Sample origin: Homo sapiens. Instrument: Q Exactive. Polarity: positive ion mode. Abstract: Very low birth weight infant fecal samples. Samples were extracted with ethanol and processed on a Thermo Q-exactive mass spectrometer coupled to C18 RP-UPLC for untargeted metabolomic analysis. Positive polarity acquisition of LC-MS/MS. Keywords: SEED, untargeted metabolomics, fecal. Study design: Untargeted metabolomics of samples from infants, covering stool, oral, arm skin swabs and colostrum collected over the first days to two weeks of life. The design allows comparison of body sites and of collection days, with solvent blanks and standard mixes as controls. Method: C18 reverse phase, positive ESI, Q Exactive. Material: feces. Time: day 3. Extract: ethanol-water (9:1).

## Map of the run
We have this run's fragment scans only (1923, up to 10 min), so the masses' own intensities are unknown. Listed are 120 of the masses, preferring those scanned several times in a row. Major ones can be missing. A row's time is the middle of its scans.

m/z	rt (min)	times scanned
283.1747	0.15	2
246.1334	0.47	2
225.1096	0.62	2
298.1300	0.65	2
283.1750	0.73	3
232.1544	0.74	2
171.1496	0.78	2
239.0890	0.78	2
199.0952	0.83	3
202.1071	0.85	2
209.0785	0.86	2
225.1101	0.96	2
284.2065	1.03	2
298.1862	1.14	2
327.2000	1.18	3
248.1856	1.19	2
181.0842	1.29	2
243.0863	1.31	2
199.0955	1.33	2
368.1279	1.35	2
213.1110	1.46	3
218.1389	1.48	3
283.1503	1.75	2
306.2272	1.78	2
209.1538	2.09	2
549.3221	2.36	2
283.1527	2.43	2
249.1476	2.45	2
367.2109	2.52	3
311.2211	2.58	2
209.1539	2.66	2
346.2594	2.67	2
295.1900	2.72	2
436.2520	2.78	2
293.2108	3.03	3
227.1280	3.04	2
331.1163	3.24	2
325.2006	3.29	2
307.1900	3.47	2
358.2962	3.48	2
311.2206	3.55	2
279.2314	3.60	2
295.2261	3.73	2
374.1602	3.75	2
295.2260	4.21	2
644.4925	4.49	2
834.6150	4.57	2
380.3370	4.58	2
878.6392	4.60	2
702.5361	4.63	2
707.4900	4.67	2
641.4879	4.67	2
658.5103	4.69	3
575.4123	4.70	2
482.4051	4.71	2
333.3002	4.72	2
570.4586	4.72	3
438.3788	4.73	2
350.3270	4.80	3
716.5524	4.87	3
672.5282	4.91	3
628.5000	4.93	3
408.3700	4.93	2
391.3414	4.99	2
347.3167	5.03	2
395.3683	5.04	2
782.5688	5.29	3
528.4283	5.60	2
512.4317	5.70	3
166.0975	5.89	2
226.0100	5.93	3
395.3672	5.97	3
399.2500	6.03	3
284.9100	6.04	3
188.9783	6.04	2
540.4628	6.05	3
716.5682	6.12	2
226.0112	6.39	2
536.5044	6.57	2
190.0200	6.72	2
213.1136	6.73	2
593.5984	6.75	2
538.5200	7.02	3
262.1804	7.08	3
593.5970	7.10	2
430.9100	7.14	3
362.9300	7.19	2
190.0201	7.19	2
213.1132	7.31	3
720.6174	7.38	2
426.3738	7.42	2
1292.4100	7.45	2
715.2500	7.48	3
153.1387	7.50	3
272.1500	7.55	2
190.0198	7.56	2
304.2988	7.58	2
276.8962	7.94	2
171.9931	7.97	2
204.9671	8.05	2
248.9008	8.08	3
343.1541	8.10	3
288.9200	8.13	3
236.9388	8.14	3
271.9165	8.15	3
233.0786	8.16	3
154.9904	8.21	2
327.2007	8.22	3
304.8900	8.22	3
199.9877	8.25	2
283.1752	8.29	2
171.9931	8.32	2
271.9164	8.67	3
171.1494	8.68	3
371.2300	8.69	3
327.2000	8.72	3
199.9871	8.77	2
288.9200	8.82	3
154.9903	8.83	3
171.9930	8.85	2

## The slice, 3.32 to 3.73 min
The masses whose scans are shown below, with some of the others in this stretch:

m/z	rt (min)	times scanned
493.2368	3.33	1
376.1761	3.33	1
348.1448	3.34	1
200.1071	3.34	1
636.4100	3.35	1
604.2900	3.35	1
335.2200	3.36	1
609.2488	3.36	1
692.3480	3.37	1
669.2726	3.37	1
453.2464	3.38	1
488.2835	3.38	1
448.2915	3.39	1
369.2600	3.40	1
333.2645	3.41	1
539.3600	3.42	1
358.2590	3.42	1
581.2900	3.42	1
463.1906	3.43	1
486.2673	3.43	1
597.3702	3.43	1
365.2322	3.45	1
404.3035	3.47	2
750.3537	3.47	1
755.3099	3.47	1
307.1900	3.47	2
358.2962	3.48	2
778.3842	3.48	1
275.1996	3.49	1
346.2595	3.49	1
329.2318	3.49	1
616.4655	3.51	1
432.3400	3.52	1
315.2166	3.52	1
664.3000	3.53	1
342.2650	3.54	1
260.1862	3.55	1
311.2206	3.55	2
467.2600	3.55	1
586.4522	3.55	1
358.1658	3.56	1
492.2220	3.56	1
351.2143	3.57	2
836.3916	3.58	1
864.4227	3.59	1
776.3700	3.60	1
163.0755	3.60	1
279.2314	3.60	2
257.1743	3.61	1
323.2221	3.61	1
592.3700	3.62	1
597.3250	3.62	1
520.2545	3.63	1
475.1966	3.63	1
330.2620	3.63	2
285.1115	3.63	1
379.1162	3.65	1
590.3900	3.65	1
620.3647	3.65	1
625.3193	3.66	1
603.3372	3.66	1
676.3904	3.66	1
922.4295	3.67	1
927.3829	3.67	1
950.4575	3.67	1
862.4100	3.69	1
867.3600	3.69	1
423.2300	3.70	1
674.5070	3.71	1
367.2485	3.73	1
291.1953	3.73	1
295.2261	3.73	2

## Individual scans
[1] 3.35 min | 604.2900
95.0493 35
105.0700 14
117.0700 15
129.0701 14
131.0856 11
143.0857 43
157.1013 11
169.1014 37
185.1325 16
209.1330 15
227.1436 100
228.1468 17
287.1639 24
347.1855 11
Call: Low-mass fragments fit 169.1014 C13H13+, 157.1013 C12H13+, 143.0857 C11H11+, 131.0856 C10H11+, 129.0701 C10H9+, 117.0700 C9H9+, 105.0700 C8H9+. Formula candidates: C35H42NO8+, score 0.15. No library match.

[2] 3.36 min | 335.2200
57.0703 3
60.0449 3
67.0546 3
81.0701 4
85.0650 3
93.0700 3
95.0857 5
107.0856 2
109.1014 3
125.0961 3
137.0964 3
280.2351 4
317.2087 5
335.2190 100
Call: Ion formula probably C18H32NaO4+.
Annotated peaks: 57.0703 C4H9+; 67.0546 C5H7+; 81.0701 C6H9+; 85.0650 C5H9O+; 93.0700 C7H9+; 95.0857 C7H11+; 107.0856 C8H11+; 109.1014 C8H13+; 125.0961 C8H13O+; 137.0964 C9H13O+; 317.2087 C18H30NaO3+ (loss of H2O); 335.2190 C18H32NaO4+ (precursor)

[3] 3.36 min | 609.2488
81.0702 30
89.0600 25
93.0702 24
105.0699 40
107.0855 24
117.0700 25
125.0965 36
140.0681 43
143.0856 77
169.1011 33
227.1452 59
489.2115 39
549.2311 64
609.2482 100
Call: C28H42NaO13+; most likely C28H42O13 as [M+Na]+. No structure assigned.
Annotated peaks: 81.0702 C6H9+; 89.0600 C4H9O2+; 93.0702 C7H9+; 105.0699 C8H9+; 107.0855 C8H11+; 117.0700 C9H9+; 125.0965 C8H13O+; 143.0856 C11H11+; 169.1011 C13H13+; 549.2311 C26H38NaO11+ (loss of C2H4O2); 609.2482 C28H42NaO13+ (precursor)

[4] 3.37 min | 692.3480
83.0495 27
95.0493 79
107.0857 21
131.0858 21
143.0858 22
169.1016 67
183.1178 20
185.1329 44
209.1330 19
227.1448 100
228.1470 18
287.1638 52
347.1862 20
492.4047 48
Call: Low-mass fragments fit 169.1016 C13H13+, 143.0858 C11H11+, 131.0858 C10H11+, 107.0857 C8H11+. Formula candidates: C32H54NO15+, score 0.18. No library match.

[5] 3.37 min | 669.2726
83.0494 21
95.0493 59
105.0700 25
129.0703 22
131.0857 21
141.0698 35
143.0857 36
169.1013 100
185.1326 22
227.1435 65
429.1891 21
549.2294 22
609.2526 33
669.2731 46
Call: C30H46NaO15+; most likely C30H46O15 as [M+Na]+. No structure assigned. Another ion of the same compound would help confirm this.
Annotated peaks: 83.0494 C5H7O+; 95.0493 C6H7O+; 105.0700 C8H9+; 129.0703 C10H9+; 131.0857 C10H11+; 141.0698 C11H9+; 143.0857 C11H11+; 169.1013 C13H13+; 185.1326 C14H17+; 227.1435 C16H19O+; 429.1891 C22H30NaO7+; 609.2526 C28H42NaO13+ (loss of C2H4O2); 669.2731 C30H46NaO15+ (precursor)

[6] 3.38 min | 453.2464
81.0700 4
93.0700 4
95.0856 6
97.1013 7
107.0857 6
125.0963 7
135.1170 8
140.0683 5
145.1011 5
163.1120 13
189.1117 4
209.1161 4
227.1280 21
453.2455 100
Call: Ion formula probably C24H37O8+. Another ion of the same compound would help confirm this.
Annotated peaks: 81.0700 C6H9+; 93.0700 C7H9+; 95.0856 C7H11+; 97.1013 C7H13+; 107.0857 C8H11+; 125.0963 C8H13O+; 135.1170 C10H15+; 145.1011 C11H13+; 163.1120 C11H15O+; 189.1117 C9H17O4+; 209.1161 C12H17O3+; 227.1280 C12H19O4+; 453.2455 C24H37O8+ (precursor)

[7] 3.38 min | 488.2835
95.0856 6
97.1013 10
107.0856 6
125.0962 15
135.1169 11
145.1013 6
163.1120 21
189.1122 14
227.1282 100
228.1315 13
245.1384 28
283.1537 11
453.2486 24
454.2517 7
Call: Ion formula probably C24H42NO9+. Another ion of the same compound would help confirm this.
Annotated peaks: 95.0856 C7H11+; 97.1013 C7H13+; 107.0856 C8H11+; 125.0962 C8H13O+; 135.1169 C10H15+; 145.1013 C11H13+; 163.1120 C11H15O+; 189.1122 C9H17O4+; 227.1282 C12H19O4+; 245.1384 C12H21O5+; 283.1537 C15H23O5+; 453.2486 C24H37O8+ (loss of H2O + NH3)

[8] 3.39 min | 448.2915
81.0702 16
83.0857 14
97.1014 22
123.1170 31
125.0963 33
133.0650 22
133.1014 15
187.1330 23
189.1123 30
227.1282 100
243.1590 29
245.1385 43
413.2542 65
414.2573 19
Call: Ion formula probably C22H42NO8+.
Annotated peaks: 81.0702 C6H9+; 83.0857 C6H11+; 97.1014 C7H13+; 123.1170 C9H15+; 125.0963 C8H13O+; 133.0650 C9H9O+; 133.1014 C10H13+; 187.1330 C10H19O3+; 189.1123 C9H17O4+; 227.1282 C12H19O4+; 243.1590 C13H23O4+; 245.1385 C12H21O5+; 413.2542 C22H37O7+ (loss of H2O + NH3)

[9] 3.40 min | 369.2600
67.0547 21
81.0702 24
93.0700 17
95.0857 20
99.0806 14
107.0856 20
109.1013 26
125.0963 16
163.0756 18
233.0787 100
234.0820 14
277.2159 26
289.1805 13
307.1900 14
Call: Low-mass fragments fit 109.1013 C8H13+, 107.0856 C8H11+, 95.0857 C7H11+, 93.0700 C7H9+, 81.0702 C6H9+, 67.0547 C5H7+. No formula scored well. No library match.

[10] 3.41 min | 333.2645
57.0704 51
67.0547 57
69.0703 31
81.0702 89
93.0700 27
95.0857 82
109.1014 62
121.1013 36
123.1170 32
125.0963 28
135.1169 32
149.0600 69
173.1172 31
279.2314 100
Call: Tentatively 9,10,11-trihydroxyoctadecanoic acid, CCCCCCCC(O)C(O)C(O)CCCCCCCC(=O)O or a related isomer (C18H36O5, [M+H]+). Likely class: Fatty Acyls.
Candidates for C18H36O5 [M+H]+, with the chance of each: 9,10,11-trihydroxyoctadecanoic acid, CCCCCCCC(O)C(O)C(O)CCCCCCCC(=O)O: 0.12; Isophloionolic acid, O=C(O)CCCCCCCC(O)C(O)CCCCCCCCO: 0.05; 9,10,12-trihydroxyoctadecanoic acid, CCCCCCC(O)CC(O)C(O)CCCCCCCC(=O)O: 0.03; something else: 0.80
Annotated peaks: 57.0704 C4H9+; 67.0547 C5H7+; 69.0703 C5H9+; 81.0702 C6H9+; 93.0700 C7H9+; 95.0857 C7H11+; 109.1014 C8H13+; 121.1013 C9H13+; 123.1170 C9H15+; 125.0963 C8H13O+; 135.1169 C10H15+; 173.1172 C9H17O3+; 279.2314 C18H31O2+ (loss of 3 H2O)

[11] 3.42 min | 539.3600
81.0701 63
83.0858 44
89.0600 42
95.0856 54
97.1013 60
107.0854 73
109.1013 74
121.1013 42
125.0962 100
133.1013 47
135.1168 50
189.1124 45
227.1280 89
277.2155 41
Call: Ion formula probably C30H51O8+.
Annotated peaks: 81.0701 C6H9+; 83.0858 C6H11+; 95.0856 C7H11+; 97.1013 C7H13+; 107.0854 C8H11+; 109.1013 C8H13+; 121.1013 C9H13+; 125.0962 C8H13O+; 133.1013 C10H13+; 135.1168 C10H15+; 189.1124 C9H17O4+; 227.1280 C12H19O4+; 277.2155 C18H29O2+

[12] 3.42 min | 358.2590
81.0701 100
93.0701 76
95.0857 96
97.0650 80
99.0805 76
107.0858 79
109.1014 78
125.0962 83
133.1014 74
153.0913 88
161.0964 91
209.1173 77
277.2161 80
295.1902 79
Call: Ion formula probably C19H36NO5+.
Annotated peaks: 81.0701 C6H9+; 93.0701 C7H9+; 95.0857 C7H11+; 97.0650 C6H9O+; 99.0805 C6H11O+; 107.0858 C8H11+; 109.1014 C8H13+; 125.0962 C8H13O+; 133.1014 C10H13+; 153.0913 C9H13O2+; 161.0964 C11H13O+; 277.2161 C18H29O2+; 295.1902 C17H27O4+

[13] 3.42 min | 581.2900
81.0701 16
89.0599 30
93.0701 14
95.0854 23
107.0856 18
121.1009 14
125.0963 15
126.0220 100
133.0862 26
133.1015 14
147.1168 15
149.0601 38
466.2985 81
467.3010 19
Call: Tentatively taurolithocholate sulfate, CC(CCC(=O)NCCS(=O)(=O)O)C1CCC2C3CCC4CC(OS(=O)(=O)O)CCC4(C)C3CCC12C (C26H45NO8S2, [M+NH4]+).
Candidates for C26H45NO8S2 [M+NH4]+, with the chance of each: taurolithocholate sulfate, CC(CCC(=O)NCCS(=O)(=O)O)C1CCC2C3CCC4CC(OS(=O)(=O)O)CCC4(C)C3CCC12C: 0.61; something else: 0.39
Annotated peaks: 81.0701 C6H9+; 89.0599 C4H9O2+; 93.0701 C7H9+; 95.0854 C7H11+; 107.0856 C8H11+; 121.1009 C9H13+; 125.0963 C8H13O+; 126.0220 C2H8NO3S+; 133.0862 C6H13O3+; 133.1015 C10H13+; 147.1168 C11H15+; 149.0601 C9H9O2+

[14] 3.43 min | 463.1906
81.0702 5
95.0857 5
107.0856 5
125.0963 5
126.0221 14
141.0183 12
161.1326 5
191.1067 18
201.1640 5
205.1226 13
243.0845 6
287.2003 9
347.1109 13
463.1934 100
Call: Ion formula probably C22H32NaO9+. A better scan would help confirm this.
Annotated peaks: 81.0702 C6H9+; 95.0857 C7H11+; 107.0856 C8H11+; 125.0963 C8H13O+; 141.0183 C6H5O4+; 161.1326 C12H17+; 191.1067 C12H15O2+; 201.1640 C15H21+; 205.1226 C13H17O2+; 243.0845 C9H16NaO6+; 347.1109 C16H20NaO7+; 463.1934 C22H32NaO9+ (precursor)

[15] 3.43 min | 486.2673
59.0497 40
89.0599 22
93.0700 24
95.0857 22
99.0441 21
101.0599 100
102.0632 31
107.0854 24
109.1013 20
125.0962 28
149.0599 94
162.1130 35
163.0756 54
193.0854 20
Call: Low-mass fragments fit 109.1013 C8H13+, 107.0854 C8H11+, 95.0857 C7H11+, 93.0700 C7H9+, 89.0599 C4H9O2+, 59.0497 C3H7O+. Commonly read as 89.0599 (polyethylene glycol unit), though other structures fit. Formula candidates: C24H40NO9+, score 0.18. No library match.

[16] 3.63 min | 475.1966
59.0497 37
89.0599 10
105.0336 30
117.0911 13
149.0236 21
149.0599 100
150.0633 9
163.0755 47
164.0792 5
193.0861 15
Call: Tentatively O=C(OCCOCCOCCOCCOCCOC(=O)c1ccccc1)C(=O)c1ccccc1 or a related isomer (C25H30O9, [M+H]+).
Candidates for C25H30O9 [M+H]+, with the chance of each: O=C(OCCOCCOCCOCCOCCOC(=O)c1ccccc1)C(=O)c1ccccc1: 0.16; something else: 0.84
Annotated peaks: 59.0497 C3H7O+; 89.0599 C4H9O2+; 105.0336 C7H5O+; 117.0911 C6H13O2+; 149.0236 C8H5O3+; 149.0599 C9H9O2+; 163.0755 C10H11O2+; 193.0861 C11H13O3+

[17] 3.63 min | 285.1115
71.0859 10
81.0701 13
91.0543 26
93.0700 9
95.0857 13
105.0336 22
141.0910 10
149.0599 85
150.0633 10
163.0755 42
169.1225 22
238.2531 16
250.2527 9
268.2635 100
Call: C17H17O4+; most likely C17H16O4 as [M+H]+. No structure assigned.
Candidates for C17H16O4 [M+H]+, with the chance of each: 2-(2-phenylacetyl)oxyethyl benzoate, O=C(Cc1ccccc1)OCCOC(=O)c1ccccc1: 0.51; something else: 0.49
Annotated peaks: 71.0859 C5H11+; 81.0701 C6H9+; 91.0543 C7H7+; 93.0700 C7H9+; 95.0857 C7H11+; 105.0336 C7H5O+; 149.0599 C9H9O2+; 163.0755 C10H11O2+

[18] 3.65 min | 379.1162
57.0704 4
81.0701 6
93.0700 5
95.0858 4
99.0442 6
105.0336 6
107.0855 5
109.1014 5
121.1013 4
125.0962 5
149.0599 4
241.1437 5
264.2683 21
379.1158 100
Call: Ion formula probably C20H20NaO6+.
Annotated peaks: 57.0704 C4H9+; 81.0701 C6H9+; 93.0700 C7H9+; 95.0858 C7H11+; 99.0442 C5H7O2+; 105.0336 C7H5O+; 107.0855 C8H11+; 109.1014 C8H13+; 121.1013 C9H13+; 125.0962 C8H13O+; 149.0599 C9H9O2+; 379.1158 C20H20NaO6+ (precursor)

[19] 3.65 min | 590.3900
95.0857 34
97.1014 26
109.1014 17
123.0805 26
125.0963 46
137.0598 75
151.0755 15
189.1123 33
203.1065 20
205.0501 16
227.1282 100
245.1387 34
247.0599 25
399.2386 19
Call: Ion formula probably C30H56NO10+. Another ion of the same compound would help confirm this.
Annotated peaks: 95.0857 C7H11+; 97.1014 C7H13+; 109.1014 C8H13+; 123.0805 C8H11O+; 125.0963 C8H13O+; 137.0598 C8H9O2+; 151.0755 C9H11O2+; 189.1123 C9H17O4+; 203.1065 C13H15O2+; 205.0501 C11H9O4+; 227.1282 C12H19O4+; 245.1387 C12H21O5+; 247.0599 C13H11O5+; 399.2386 C21H35O7+

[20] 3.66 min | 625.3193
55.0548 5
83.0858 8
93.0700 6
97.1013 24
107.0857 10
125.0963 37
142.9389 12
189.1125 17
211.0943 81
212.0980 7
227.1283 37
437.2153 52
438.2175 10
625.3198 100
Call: Ion formula probably C30H50NaO12+.
Annotated peaks: 55.0548 C4H7+; 83.0858 C6H11+; 93.0700 C7H9+; 97.1013 C7H13+; 107.0857 C8H11+; 125.0963 C8H13O+; 189.1125 C9H17O4+; 211.0943 C9H16NaO4+; 227.1283 C12H19O4+; 625.3198 C30H50NaO12+ (precursor)

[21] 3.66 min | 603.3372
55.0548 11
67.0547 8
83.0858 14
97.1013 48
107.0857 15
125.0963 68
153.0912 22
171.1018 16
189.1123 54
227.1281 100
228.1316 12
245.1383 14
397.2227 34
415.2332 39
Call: Ion formula probably C30H51O12+.
Annotated peaks: 55.0548 C4H7+; 67.0547 C5H7+; 83.0858 C6H11+; 97.1013 C7H13+; 107.0857 C8H11+; 125.0963 C8H13O+; 153.0912 C9H13O2+; 171.1018 C9H15O3+; 189.1123 C9H17O4+; 227.1281 C12H19O4+; 245.1383 C12H21O5+; 397.2227 C21H33O7+; 415.2332 C21H35O8+

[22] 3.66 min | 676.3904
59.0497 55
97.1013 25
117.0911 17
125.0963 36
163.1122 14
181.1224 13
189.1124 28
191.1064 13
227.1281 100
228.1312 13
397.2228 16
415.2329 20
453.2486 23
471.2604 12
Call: Low-mass fragments fit 97.1013 C7H13+, 59.0497 C3H7O+. Formula candidates: C33H58NO13+, score 0.20. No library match.

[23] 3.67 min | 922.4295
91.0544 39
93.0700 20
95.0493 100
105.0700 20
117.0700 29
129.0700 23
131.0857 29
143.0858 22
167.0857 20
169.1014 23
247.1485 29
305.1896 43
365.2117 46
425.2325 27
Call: Low-mass fragments fit 169.1014 C13H13+, 143.0858 C11H11+, 131.0857 C10H11+, 129.0700 C10H9+, 117.0700 C9H9+, 105.0700 C8H9+, 93.0700 C7H9+, 91.0544 C7H7+. Commonly read as 91.0544 (benzyl or tropylium), though other structures fit. No formula scored well. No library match.

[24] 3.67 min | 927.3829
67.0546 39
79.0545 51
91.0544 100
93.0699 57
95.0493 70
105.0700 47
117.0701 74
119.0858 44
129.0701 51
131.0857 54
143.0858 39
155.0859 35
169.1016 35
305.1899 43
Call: Low-mass fragments fit 169.1016 C13H13+, 155.0859 C12H11+, 143.0858 C11H11+, 131.0857 C10H11+, 129.0701 C10H9+, 119.0858 C9H11+, 117.0701 C9H9+, 105.0700 C8H9+, 93.0699 C7H9+, 91.0544 C7H7+, 79.0545 C6H7+, 67.0546 C5H7+. Commonly read as 91.0544 (benzyl or tropylium), though other structures fit. No formula scored well. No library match.

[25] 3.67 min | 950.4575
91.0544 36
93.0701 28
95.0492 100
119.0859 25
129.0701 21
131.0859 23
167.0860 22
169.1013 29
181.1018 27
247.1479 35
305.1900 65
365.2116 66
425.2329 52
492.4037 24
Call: Low-mass fragments fit 169.1013 C13H13+, 131.0859 C10H11+, 129.0701 C10H9+, 119.0859 C9H11+, 93.0701 C7H9+, 91.0544 C7H7+. Commonly read as 91.0544 (benzyl or tropylium), though other structures fit. No formula scored well. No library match.

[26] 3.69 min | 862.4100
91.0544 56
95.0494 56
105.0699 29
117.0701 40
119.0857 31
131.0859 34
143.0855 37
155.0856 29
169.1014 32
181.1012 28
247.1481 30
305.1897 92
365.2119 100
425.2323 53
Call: Low-mass fragments fit 169.1014 C13H13+, 155.0856 C12H11+, 143.0855 C11H11+, 131.0859 C10H11+, 119.0857 C9H11+, 117.0701 C9H9+, 105.0699 C8H9+, 91.0544 C7H7+. Commonly read as 91.0544 (benzyl or tropylium), though other structures fit. No formula scored well. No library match.

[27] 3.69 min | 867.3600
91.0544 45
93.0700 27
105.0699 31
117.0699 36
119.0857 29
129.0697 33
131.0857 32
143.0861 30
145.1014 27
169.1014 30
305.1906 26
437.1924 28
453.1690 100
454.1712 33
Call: Low-mass fragments fit 169.1014 C13H13+, 145.1014 C11H13+, 143.0861 C11H11+, 131.0857 C10H11+, 129.0697 C10H9+, 119.0857 C9H11+, 117.0699 C9H9+, 105.0699 C8H9+, 93.0700 C7H9+, 91.0544 C7H7+. Commonly read as 91.0544 (benzyl or tropylium), though other structures fit. No formula scored well. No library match.

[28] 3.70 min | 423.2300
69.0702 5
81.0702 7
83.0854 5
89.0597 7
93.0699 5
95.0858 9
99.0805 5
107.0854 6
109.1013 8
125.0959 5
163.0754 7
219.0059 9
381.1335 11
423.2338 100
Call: Low-mass fragments fit 109.1013 C8H13+, 107.0854 C8H11+, 95.0858 C7H11+, 93.0699 C7H9+, 89.0597 C4H9O2+, 83.0854 C6H11+, 81.0702 C6H9+, 69.0702 C5H9+. Commonly read as 89.0597 (polyethylene glycol unit), though other structures fit. No formula scored well. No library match.

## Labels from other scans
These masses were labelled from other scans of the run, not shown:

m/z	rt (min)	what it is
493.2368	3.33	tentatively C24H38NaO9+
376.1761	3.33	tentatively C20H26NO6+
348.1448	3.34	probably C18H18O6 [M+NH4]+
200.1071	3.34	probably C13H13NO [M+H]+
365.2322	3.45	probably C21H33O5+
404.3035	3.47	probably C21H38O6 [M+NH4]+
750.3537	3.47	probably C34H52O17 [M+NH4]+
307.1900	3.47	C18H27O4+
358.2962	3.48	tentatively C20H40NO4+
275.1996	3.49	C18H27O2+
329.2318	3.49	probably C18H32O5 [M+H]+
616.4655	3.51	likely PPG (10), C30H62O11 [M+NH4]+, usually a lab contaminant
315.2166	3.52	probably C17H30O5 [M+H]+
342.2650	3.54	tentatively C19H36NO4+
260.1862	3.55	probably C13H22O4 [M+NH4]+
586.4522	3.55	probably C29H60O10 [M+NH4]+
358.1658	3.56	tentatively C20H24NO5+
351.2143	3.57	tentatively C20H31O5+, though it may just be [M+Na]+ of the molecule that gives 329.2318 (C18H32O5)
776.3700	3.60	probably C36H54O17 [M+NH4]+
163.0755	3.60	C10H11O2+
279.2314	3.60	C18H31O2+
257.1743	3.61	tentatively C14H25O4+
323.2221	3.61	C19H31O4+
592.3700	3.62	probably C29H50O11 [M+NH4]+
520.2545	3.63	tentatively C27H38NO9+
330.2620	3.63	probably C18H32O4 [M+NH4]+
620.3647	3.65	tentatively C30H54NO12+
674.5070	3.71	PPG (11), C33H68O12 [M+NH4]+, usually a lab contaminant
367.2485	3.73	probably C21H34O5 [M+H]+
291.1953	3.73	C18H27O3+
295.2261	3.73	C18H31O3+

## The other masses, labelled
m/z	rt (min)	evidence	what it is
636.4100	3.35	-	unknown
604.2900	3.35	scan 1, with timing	probably [M+NH4]+ of the molecule that gives 609.2488 (C28H42O13)
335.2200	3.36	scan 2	tentatively C18H32NaO4+
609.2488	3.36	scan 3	probably C28H42O13 [M+Na]+
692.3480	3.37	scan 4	unknown
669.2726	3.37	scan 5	probably C30H46O15 [M+Na]+
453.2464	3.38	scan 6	tentatively C24H37O8+
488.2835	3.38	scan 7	tentatively C24H42NO9+
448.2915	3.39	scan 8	tentatively C22H42NO8+
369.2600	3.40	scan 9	unknown
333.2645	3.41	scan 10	tentatively 9,10,11-trihydroxyoctadecanoic acid or an isomer, C18H36O5 [M+H]+
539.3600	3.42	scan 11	tentatively C30H51O8+
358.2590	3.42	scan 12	tentatively C19H36NO5+
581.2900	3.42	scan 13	tentatively taurolithocholate sulfate, C26H45NO8S2 [M+NH4]+
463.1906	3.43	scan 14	tentatively C22H32NaO9+
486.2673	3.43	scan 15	unknown
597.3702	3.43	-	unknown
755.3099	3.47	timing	probably [M+Na]+ of the molecule that gives 750.3537 (C34H52O17)
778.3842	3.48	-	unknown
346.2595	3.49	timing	probably [M+NH4]+ of the molecule that gives 329.2318 (C18H32O5)
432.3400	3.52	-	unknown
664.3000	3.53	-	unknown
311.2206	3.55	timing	probably [M+H-H2O]+ of the molecule that gives 329.2318 (C18H32O5)
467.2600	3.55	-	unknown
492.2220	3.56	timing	probably [M+NH4]+ of the molecule that gives 475.1966 (C25H30O9), usually a lab contaminant
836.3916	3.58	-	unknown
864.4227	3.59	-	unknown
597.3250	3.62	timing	probably [M+Na]+ of the molecule that gives 592.3700 (C29H50O11)
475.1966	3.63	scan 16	tentatively O=C(OCCOCCOCCOCCOCCOC(=O)c1ccccc1)C(=O)c1ccccc1 or an isomer, C25H30O9 [M+H]+, usually a lab contaminant
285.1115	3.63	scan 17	probably C17H16O4 [M+H]+
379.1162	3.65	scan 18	tentatively C20H20NaO6+
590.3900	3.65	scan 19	tentatively C30H56NO10+
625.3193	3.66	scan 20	tentatively C30H50NaO12+
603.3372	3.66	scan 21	tentatively C30H51O12+
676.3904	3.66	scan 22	unknown
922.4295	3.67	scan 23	unknown
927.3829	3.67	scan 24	unknown
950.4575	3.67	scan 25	unknown
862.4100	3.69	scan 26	unknown
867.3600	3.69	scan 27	unknown
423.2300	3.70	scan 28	unknown

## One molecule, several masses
- At 3.36 min, 2 masses probably come from one molecule, C28H42O13: 609.2488 [M+Na]+ and 604.2900 [M+NH4]+.
- At 3.47 min, 2 masses probably come from one molecule, C34H52O17: 750.3537 [M+NH4]+ and 755.3099 [M+Na]+.
- At 3.49 min, 3 masses probably come from one molecule, C18H32O5: 329.2318 [M+H]+, 346.2595 [M+NH4]+ and 311.2206 [M+H-H2O]+.
- At 3.62 min, 2 masses probably come from one molecule, C29H50O11: 592.3700 [M+NH4]+ and 597.3250 [M+Na]+.
- At 3.63 min, 2 masses probably come from one molecule, tentatively O=C(OCCOCCOCCOCCOCCOC(=O)c1ccccc1)C(=O)c1ccccc1 or an isomer (C25H30O9), usually a lab contaminant: 475.1966 [M+H]+ and 492.2220 [M+NH4]+.